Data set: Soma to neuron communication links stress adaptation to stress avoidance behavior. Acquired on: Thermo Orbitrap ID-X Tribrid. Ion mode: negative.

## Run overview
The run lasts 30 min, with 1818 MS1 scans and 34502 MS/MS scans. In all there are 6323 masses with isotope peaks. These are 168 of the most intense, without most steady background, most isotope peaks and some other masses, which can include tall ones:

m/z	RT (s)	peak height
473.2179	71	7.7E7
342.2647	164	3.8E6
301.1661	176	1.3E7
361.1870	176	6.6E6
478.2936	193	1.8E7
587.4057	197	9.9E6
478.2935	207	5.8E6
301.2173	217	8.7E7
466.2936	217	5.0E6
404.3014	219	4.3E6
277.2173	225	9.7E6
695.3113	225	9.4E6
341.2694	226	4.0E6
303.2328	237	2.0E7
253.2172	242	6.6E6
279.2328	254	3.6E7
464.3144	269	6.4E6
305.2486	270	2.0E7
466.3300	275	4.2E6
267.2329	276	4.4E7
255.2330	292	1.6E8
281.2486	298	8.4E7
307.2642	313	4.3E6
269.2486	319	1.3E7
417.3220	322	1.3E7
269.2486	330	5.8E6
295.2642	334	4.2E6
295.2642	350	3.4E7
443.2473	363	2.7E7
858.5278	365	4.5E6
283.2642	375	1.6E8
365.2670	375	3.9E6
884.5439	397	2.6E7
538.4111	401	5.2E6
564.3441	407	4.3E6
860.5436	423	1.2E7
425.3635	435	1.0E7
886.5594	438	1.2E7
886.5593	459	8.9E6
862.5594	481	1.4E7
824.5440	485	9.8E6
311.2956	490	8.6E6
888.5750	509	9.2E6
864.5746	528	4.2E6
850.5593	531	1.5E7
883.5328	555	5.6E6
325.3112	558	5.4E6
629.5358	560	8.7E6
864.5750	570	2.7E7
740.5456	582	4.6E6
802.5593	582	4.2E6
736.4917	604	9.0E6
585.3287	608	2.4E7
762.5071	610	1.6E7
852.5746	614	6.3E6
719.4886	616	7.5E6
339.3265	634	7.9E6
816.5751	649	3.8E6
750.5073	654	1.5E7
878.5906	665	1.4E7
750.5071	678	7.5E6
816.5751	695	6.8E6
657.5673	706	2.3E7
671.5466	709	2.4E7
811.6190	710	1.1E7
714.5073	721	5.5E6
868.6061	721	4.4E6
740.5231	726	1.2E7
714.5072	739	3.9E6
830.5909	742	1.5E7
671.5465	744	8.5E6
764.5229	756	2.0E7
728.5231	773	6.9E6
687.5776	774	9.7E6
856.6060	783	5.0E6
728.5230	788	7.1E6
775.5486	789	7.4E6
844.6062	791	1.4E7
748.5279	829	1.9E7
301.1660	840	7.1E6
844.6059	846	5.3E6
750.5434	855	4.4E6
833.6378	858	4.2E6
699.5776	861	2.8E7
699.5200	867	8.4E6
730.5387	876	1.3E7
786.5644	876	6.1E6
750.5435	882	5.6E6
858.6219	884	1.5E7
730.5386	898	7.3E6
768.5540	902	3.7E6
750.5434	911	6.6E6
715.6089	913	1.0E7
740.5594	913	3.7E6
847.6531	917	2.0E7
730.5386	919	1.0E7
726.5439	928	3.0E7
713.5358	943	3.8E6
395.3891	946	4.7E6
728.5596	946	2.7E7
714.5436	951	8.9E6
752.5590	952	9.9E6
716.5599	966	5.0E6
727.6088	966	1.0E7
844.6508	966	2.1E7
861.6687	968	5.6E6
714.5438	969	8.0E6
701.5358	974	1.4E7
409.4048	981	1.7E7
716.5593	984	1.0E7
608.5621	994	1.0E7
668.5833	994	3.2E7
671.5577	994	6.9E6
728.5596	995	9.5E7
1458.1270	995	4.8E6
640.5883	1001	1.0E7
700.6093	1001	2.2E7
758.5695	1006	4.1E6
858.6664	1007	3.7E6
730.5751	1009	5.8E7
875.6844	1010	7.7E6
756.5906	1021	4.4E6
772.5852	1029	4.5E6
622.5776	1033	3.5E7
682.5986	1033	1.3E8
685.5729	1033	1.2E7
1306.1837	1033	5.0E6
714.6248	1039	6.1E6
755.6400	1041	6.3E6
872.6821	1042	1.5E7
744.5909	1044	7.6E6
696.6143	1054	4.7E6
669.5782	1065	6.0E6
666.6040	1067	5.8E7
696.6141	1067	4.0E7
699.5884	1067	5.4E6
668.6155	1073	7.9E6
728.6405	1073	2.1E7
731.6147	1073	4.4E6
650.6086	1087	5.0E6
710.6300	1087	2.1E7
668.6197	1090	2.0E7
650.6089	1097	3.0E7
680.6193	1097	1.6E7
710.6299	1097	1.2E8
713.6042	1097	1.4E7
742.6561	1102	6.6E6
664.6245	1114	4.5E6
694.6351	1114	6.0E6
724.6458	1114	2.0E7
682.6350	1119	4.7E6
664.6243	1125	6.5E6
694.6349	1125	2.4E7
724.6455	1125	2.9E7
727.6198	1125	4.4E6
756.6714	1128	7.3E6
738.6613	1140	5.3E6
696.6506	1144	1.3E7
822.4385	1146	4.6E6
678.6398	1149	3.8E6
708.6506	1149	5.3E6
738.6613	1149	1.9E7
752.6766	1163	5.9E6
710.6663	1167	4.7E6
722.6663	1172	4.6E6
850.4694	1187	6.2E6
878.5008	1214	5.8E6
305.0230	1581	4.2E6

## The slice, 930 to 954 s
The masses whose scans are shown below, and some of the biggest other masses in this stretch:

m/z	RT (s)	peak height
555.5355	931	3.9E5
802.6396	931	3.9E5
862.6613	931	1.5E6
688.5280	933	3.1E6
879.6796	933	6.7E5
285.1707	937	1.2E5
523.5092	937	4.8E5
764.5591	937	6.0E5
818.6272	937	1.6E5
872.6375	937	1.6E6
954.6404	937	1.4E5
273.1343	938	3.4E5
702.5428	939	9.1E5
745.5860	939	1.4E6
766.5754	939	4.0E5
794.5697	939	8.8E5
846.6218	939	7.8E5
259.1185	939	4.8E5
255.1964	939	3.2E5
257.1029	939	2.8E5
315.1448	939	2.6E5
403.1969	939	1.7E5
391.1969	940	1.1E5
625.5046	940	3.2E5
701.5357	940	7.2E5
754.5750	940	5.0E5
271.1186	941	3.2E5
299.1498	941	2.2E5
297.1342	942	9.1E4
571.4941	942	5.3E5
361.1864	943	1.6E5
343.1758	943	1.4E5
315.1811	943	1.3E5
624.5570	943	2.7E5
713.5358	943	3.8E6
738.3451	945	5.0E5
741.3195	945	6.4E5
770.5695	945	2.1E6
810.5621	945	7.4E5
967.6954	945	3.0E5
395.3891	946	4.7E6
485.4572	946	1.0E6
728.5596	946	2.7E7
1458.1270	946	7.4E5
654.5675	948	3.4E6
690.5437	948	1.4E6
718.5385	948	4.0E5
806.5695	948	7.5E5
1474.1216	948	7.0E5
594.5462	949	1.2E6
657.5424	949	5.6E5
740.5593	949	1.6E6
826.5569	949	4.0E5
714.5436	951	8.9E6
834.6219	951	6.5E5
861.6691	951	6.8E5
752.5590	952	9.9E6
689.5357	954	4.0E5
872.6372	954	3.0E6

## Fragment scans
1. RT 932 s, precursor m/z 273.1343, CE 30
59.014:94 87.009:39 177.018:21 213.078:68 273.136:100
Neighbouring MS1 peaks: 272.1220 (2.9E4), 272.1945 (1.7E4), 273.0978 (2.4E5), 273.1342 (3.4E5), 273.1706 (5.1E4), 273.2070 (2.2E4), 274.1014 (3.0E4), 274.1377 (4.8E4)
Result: The ion is C13H21O6-. Estimated probability 0.99.
Peak formulas, by exact mass: 273.136: C13H21O6- precursor; 213.078: C10H13O5- (loss of C3H8O); 87.009: C3H3O3- (loss of C10H18O3); 59.014: C2H3O2-

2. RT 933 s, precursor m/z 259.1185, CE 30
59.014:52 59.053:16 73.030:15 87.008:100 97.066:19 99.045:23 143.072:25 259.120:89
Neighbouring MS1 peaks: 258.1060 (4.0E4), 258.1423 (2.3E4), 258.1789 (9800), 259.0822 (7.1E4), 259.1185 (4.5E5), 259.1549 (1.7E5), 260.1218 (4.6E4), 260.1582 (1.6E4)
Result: The ion is C12H19O6-. Estimated probability 1.00.
Peak formulas, by exact mass: 259.120: C12H19O6- precursor; 143.072: C7H11O3- (loss of C5H8O3); 99.045: C5H7O2- (loss of C7H12O4); 97.066: C6H9O- (loss of C6H10O5); 87.008: C3H3O3- (loss of C9H16O3); 73.030: C3H5O2- (loss of C9H14O4); 59.014: C2H3O2-

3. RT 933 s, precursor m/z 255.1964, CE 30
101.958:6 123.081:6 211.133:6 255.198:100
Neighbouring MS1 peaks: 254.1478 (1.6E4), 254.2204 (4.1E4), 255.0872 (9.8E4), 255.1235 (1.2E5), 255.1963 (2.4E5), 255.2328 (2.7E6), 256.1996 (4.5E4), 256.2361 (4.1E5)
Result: The ion is C15H27O3-. Estimated probability 0.96.
Peak formulas, by exact mass: 255.198: C15H27O3- precursor; 211.133: C12H19O3- (loss of C3H8); 123.081: C8H11O- (loss of C7H16O2)

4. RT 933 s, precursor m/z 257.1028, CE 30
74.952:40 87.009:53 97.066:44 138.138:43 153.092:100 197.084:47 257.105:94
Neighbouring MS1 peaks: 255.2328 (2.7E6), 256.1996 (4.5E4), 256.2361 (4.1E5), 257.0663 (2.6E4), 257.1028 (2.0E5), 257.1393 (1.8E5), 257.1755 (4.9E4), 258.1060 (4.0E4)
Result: The ion is C12H17O6-. Estimated probability 0.92.
Peak formulas, by exact mass: 257.105: C12H17O6- precursor; 153.092: C9H13O2- (loss of C3H4O4); 97.066: C6H9O- (loss of C6H8O5); 87.009: C3H3O3- (loss of C9H14O3)

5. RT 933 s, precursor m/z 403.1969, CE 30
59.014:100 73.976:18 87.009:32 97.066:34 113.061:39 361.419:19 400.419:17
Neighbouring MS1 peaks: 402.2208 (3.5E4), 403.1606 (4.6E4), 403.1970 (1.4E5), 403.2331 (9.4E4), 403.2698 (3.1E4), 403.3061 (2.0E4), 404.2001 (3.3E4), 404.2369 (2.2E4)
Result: The ion is C19H31O9-. Estimated probability 0.98.
Peak formulas, by exact mass: 113.061: C6H9O2-; 97.066: C6H9O-; 87.009: C3H3O3-; 59.014: C2H3O2-

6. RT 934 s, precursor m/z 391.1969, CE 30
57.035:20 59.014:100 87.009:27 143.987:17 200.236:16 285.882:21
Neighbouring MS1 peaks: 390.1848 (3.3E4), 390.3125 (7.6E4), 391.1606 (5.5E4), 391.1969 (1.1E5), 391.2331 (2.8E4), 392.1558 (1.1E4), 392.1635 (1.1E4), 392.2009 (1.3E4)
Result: The ion is C18H31O9-. Estimated probability 0.93.
Peak formulas, by exact mass: 87.009: C3H3O3-; 59.014: C2H3O2-; 57.035: C3H5O-

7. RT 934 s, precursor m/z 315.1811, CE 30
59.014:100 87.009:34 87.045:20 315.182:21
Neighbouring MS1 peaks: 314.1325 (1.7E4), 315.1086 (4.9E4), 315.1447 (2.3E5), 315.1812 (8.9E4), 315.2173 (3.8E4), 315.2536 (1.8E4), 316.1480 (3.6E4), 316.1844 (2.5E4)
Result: The ion is C16H27O6-. Estimated probability 0.99.
Peak formulas, by exact mass: 315.182: C16H27O6- precursor; 87.045: C4H7O2-; 87.009: C3H3O3-; 59.014: C2H3O2-

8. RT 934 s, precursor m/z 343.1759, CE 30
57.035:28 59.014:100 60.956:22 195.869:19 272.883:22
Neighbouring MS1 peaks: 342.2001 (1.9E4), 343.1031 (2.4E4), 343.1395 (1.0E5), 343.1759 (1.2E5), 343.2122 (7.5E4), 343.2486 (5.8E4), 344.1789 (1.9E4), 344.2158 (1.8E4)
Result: The ion is C17H27O7-. Estimated probability 0.95.
Peak formulas, by exact mass: 59.014: C2H3O2-; 57.035: C3H5O-

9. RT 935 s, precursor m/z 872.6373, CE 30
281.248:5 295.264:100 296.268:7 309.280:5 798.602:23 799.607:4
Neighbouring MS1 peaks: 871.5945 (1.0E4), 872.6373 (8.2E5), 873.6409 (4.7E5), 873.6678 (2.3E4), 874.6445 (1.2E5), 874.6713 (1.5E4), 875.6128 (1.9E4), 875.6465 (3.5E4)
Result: The fragments point to phosphatidylcholine: PC 19:1_19:1, C46H88NO8P, [M+CH3COO]-.
Peak formulas, by exact mass: 798.602: C45H85NO8P- (loss of C3H6O2); 309.280: C20H37O2-; 295.264: C19H35O2-; 281.248: C18H33O2-

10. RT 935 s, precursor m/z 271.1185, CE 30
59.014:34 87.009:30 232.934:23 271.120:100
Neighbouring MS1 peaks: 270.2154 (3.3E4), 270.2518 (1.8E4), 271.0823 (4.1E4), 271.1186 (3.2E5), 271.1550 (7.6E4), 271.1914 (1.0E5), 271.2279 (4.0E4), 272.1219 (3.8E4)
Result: The ion is C13H19O6-. Estimated probability 0.97.
Peak formulas, by exact mass: 271.120: C13H19O6- precursor; 87.009: C3H3O3- (loss of C10H16O3); 59.014: C2H3O2-

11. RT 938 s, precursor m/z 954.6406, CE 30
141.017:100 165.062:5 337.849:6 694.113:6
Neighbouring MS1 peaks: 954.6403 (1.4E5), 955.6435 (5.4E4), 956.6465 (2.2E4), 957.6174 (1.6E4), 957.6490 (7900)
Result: Tentative composition C52H93NO12P-. Another ion of the same compound would help confirm this. Some main peaks are unassigned, so the spectrum may be mixed.

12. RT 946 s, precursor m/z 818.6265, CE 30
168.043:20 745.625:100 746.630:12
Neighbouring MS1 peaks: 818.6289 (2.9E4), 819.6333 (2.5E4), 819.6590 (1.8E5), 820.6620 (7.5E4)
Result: The ion is C45H89NO9P-. A better scan would help confirm this.

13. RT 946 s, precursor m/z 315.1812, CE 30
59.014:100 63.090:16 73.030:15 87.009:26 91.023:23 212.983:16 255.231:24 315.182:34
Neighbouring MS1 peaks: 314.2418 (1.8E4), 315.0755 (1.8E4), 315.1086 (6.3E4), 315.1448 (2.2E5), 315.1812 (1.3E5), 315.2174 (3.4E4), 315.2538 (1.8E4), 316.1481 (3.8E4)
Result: Tentative composition C16H27O6-. Estimated probability 0.66. The spectrum may be mixed.
Peak formulas, by exact mass: 315.182: C16H27O6- precursor; 87.009: C3H3O3-; 73.030: C3H5O2-; 59.014: C2H3O2-

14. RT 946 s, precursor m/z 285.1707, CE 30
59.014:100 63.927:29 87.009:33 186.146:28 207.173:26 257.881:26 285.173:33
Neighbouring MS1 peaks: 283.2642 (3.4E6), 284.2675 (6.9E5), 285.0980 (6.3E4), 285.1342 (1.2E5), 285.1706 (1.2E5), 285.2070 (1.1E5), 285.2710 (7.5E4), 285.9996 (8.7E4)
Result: Tentative composition C15H25O5-. Estimated probability 0.59. The spectrum may be mixed.
Peak formulas, by exact mass: 285.173: C15H25O5- precursor; 87.009: C3H3O3- (loss of C12H22O2); 59.014: C2H3O2-

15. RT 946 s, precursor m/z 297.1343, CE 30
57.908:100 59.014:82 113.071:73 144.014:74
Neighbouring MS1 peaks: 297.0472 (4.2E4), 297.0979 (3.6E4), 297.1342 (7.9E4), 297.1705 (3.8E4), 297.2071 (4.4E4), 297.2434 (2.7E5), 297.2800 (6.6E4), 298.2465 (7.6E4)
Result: Tentative composition C15H21O6-. A better scan would help confirm this. The spectrum may be mixed.

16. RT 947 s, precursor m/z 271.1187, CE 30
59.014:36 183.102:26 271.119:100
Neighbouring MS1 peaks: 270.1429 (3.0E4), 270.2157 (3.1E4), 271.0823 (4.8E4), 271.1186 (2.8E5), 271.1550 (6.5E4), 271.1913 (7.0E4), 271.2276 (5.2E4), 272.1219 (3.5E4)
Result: The ion is C13H19O6-. A better scan would help confirm this. Estimated probability 0.96.
Peak formulas, by exact mass: 271.119: C13H19O6- precursor; 59.014: C2H3O2-

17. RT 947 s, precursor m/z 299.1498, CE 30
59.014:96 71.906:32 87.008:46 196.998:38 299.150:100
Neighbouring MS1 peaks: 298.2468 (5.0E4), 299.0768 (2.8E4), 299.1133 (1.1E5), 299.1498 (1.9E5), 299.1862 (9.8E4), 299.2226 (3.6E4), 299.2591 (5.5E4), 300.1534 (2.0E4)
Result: Tentative composition C15H23O6-. Estimated probability 0.64. The spectrum may be mixed.
Peak formulas, by exact mass: 299.150: C15H23O6- precursor; 87.008: C3H3O3-; 59.014: C2H3O2-

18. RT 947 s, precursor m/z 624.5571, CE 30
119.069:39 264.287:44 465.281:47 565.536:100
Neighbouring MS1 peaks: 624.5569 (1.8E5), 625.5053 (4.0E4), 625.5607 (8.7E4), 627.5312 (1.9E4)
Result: The ion is C38H74NO5-. A better scan would help confirm this. Some main peaks are unassigned, so the spectrum may be mixed.

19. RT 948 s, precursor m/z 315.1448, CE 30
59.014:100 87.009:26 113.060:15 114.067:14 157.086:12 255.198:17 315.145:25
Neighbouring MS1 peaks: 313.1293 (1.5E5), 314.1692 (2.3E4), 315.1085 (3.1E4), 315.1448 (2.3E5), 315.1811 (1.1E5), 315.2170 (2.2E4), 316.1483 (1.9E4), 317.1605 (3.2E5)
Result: Tentative composition C15H23O7-. Estimated probability 0.57.
Peak formulas, by exact mass: 315.145: C15H23O7- precursor; 157.086: C8H13O3- (loss of C7H10O4); 113.060: C6H9O2-; 87.009: C3H3O3-; 59.014: C2H3O2-

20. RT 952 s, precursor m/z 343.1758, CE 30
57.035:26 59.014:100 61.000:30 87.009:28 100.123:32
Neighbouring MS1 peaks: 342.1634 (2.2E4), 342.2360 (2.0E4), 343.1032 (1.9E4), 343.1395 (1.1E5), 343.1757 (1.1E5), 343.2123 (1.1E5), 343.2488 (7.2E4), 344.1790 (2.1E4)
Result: The ion is C17H27O7-. Estimated probability 0.95.
Peak formulas, by exact mass: 87.009: C3H3O3-; 59.014: C2H3O2-; 57.035: C3H5O-

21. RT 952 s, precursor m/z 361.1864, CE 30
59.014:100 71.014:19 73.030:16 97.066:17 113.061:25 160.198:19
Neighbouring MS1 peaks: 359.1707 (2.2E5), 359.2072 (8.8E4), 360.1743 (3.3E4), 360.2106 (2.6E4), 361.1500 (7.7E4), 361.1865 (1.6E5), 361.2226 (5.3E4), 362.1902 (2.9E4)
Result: The ion is C17H29O8-. Estimated probability 1.00.
Peak formulas, by exact mass: 113.061: C6H9O2-; 97.066: C6H9O-; 73.030: C3H5O2-; 71.014: C3H3O2-; 59.014: C2H3O2-

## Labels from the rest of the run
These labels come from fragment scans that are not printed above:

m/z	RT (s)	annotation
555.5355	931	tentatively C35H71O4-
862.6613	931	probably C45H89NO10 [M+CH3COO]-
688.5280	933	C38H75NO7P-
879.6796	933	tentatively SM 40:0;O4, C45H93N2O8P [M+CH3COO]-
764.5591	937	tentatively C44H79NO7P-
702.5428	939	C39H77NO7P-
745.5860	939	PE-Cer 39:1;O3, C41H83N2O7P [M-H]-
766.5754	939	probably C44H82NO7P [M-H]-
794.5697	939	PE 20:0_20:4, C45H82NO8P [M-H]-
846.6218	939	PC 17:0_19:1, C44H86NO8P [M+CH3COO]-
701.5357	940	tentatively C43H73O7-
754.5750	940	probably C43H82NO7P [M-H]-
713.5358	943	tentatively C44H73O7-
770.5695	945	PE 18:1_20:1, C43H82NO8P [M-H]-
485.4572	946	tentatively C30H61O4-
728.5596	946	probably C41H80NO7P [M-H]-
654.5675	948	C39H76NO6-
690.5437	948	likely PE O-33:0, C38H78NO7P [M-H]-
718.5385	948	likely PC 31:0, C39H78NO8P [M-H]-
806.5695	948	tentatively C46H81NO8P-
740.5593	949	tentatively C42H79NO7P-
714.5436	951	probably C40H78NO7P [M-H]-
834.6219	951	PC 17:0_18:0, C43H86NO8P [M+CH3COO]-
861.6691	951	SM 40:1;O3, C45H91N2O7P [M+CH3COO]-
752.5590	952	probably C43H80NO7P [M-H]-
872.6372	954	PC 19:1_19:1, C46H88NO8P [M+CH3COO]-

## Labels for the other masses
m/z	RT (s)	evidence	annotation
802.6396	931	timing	probably [M-H]- of the molecule that gives 862.6613 (C45H89NO10)
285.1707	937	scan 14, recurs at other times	tentatively C15H25O5- (the spectrum may be mixed) (perhaps background, or a peak's tail)
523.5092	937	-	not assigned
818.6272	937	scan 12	probably C45H89NO9P-
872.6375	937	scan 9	PC 19:1_19:1, C46H88NO8P [M+CH3COO]-
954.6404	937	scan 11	tentatively C52H93NO12P- (the spectrum may be mixed)
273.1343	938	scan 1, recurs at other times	C13H21O6- (perhaps background, or a peak's tail)
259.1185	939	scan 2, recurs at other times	C12H19O6- (perhaps background, or a peak's tail)
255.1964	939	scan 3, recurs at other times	C15H27O3- (perhaps background, or a peak's tail)
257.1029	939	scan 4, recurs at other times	C12H17O6- (perhaps background, or a peak's tail)
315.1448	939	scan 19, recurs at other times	tentatively C15H23O7- (perhaps background, or a peak's tail)
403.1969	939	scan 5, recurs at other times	C19H31O9- (perhaps background, or a peak's tail)
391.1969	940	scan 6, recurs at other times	C18H31O9- (perhaps background, or a peak's tail)
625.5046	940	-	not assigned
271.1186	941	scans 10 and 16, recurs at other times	C13H19O6- (perhaps background, or a peak's tail)
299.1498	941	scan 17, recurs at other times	tentatively C15H23O6- (the spectrum may be mixed) (perhaps background, or a peak's tail)
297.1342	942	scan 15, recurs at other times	tentatively C15H21O6- (the spectrum may be mixed) (perhaps background, or a peak's tail)
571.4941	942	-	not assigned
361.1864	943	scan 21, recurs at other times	C17H29O8- (perhaps background, or a peak's tail)
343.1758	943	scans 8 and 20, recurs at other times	C17H27O7- (perhaps background, or a peak's tail)
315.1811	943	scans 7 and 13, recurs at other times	C16H27O6- (perhaps background, or a peak's tail)
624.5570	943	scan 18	probably C38H74NO5- (the spectrum may be mixed)
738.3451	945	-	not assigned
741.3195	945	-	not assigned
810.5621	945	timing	probably [M-H+CH3COONa]- of the molecule that gives 728.5596 (C41H80NO7P)
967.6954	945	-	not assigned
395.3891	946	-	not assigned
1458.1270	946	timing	probably [2M-H]- of the molecule that gives 728.5596 (C41H80NO7P)
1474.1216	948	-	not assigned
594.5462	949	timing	probably [M-H]- of the molecule that gives 654.5675 (C37H73NO4)
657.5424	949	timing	probably [M+NO3]- of the molecule that gives 654.5675 (C37H73NO4)
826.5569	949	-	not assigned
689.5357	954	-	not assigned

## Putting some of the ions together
- At 931 s, 2 masses probably come from one molecule, C45H89NO10: 862.6613 [M+CH3COO]- and 802.6396 [M-H]-.
- At 946 s, 3 masses probably come from one molecule, C41H80NO7P: 728.5596 [M-H]-, 810.5621 [M-H+CH3COONa]- and 1458.1270 [2M-H]-.
- At 948 s, 3 masses probably come from one molecule, C37H73NO4: 654.5675 [M+CH3COO]-, 594.5462 [M-H]- and 657.5424 [M+NO3]-.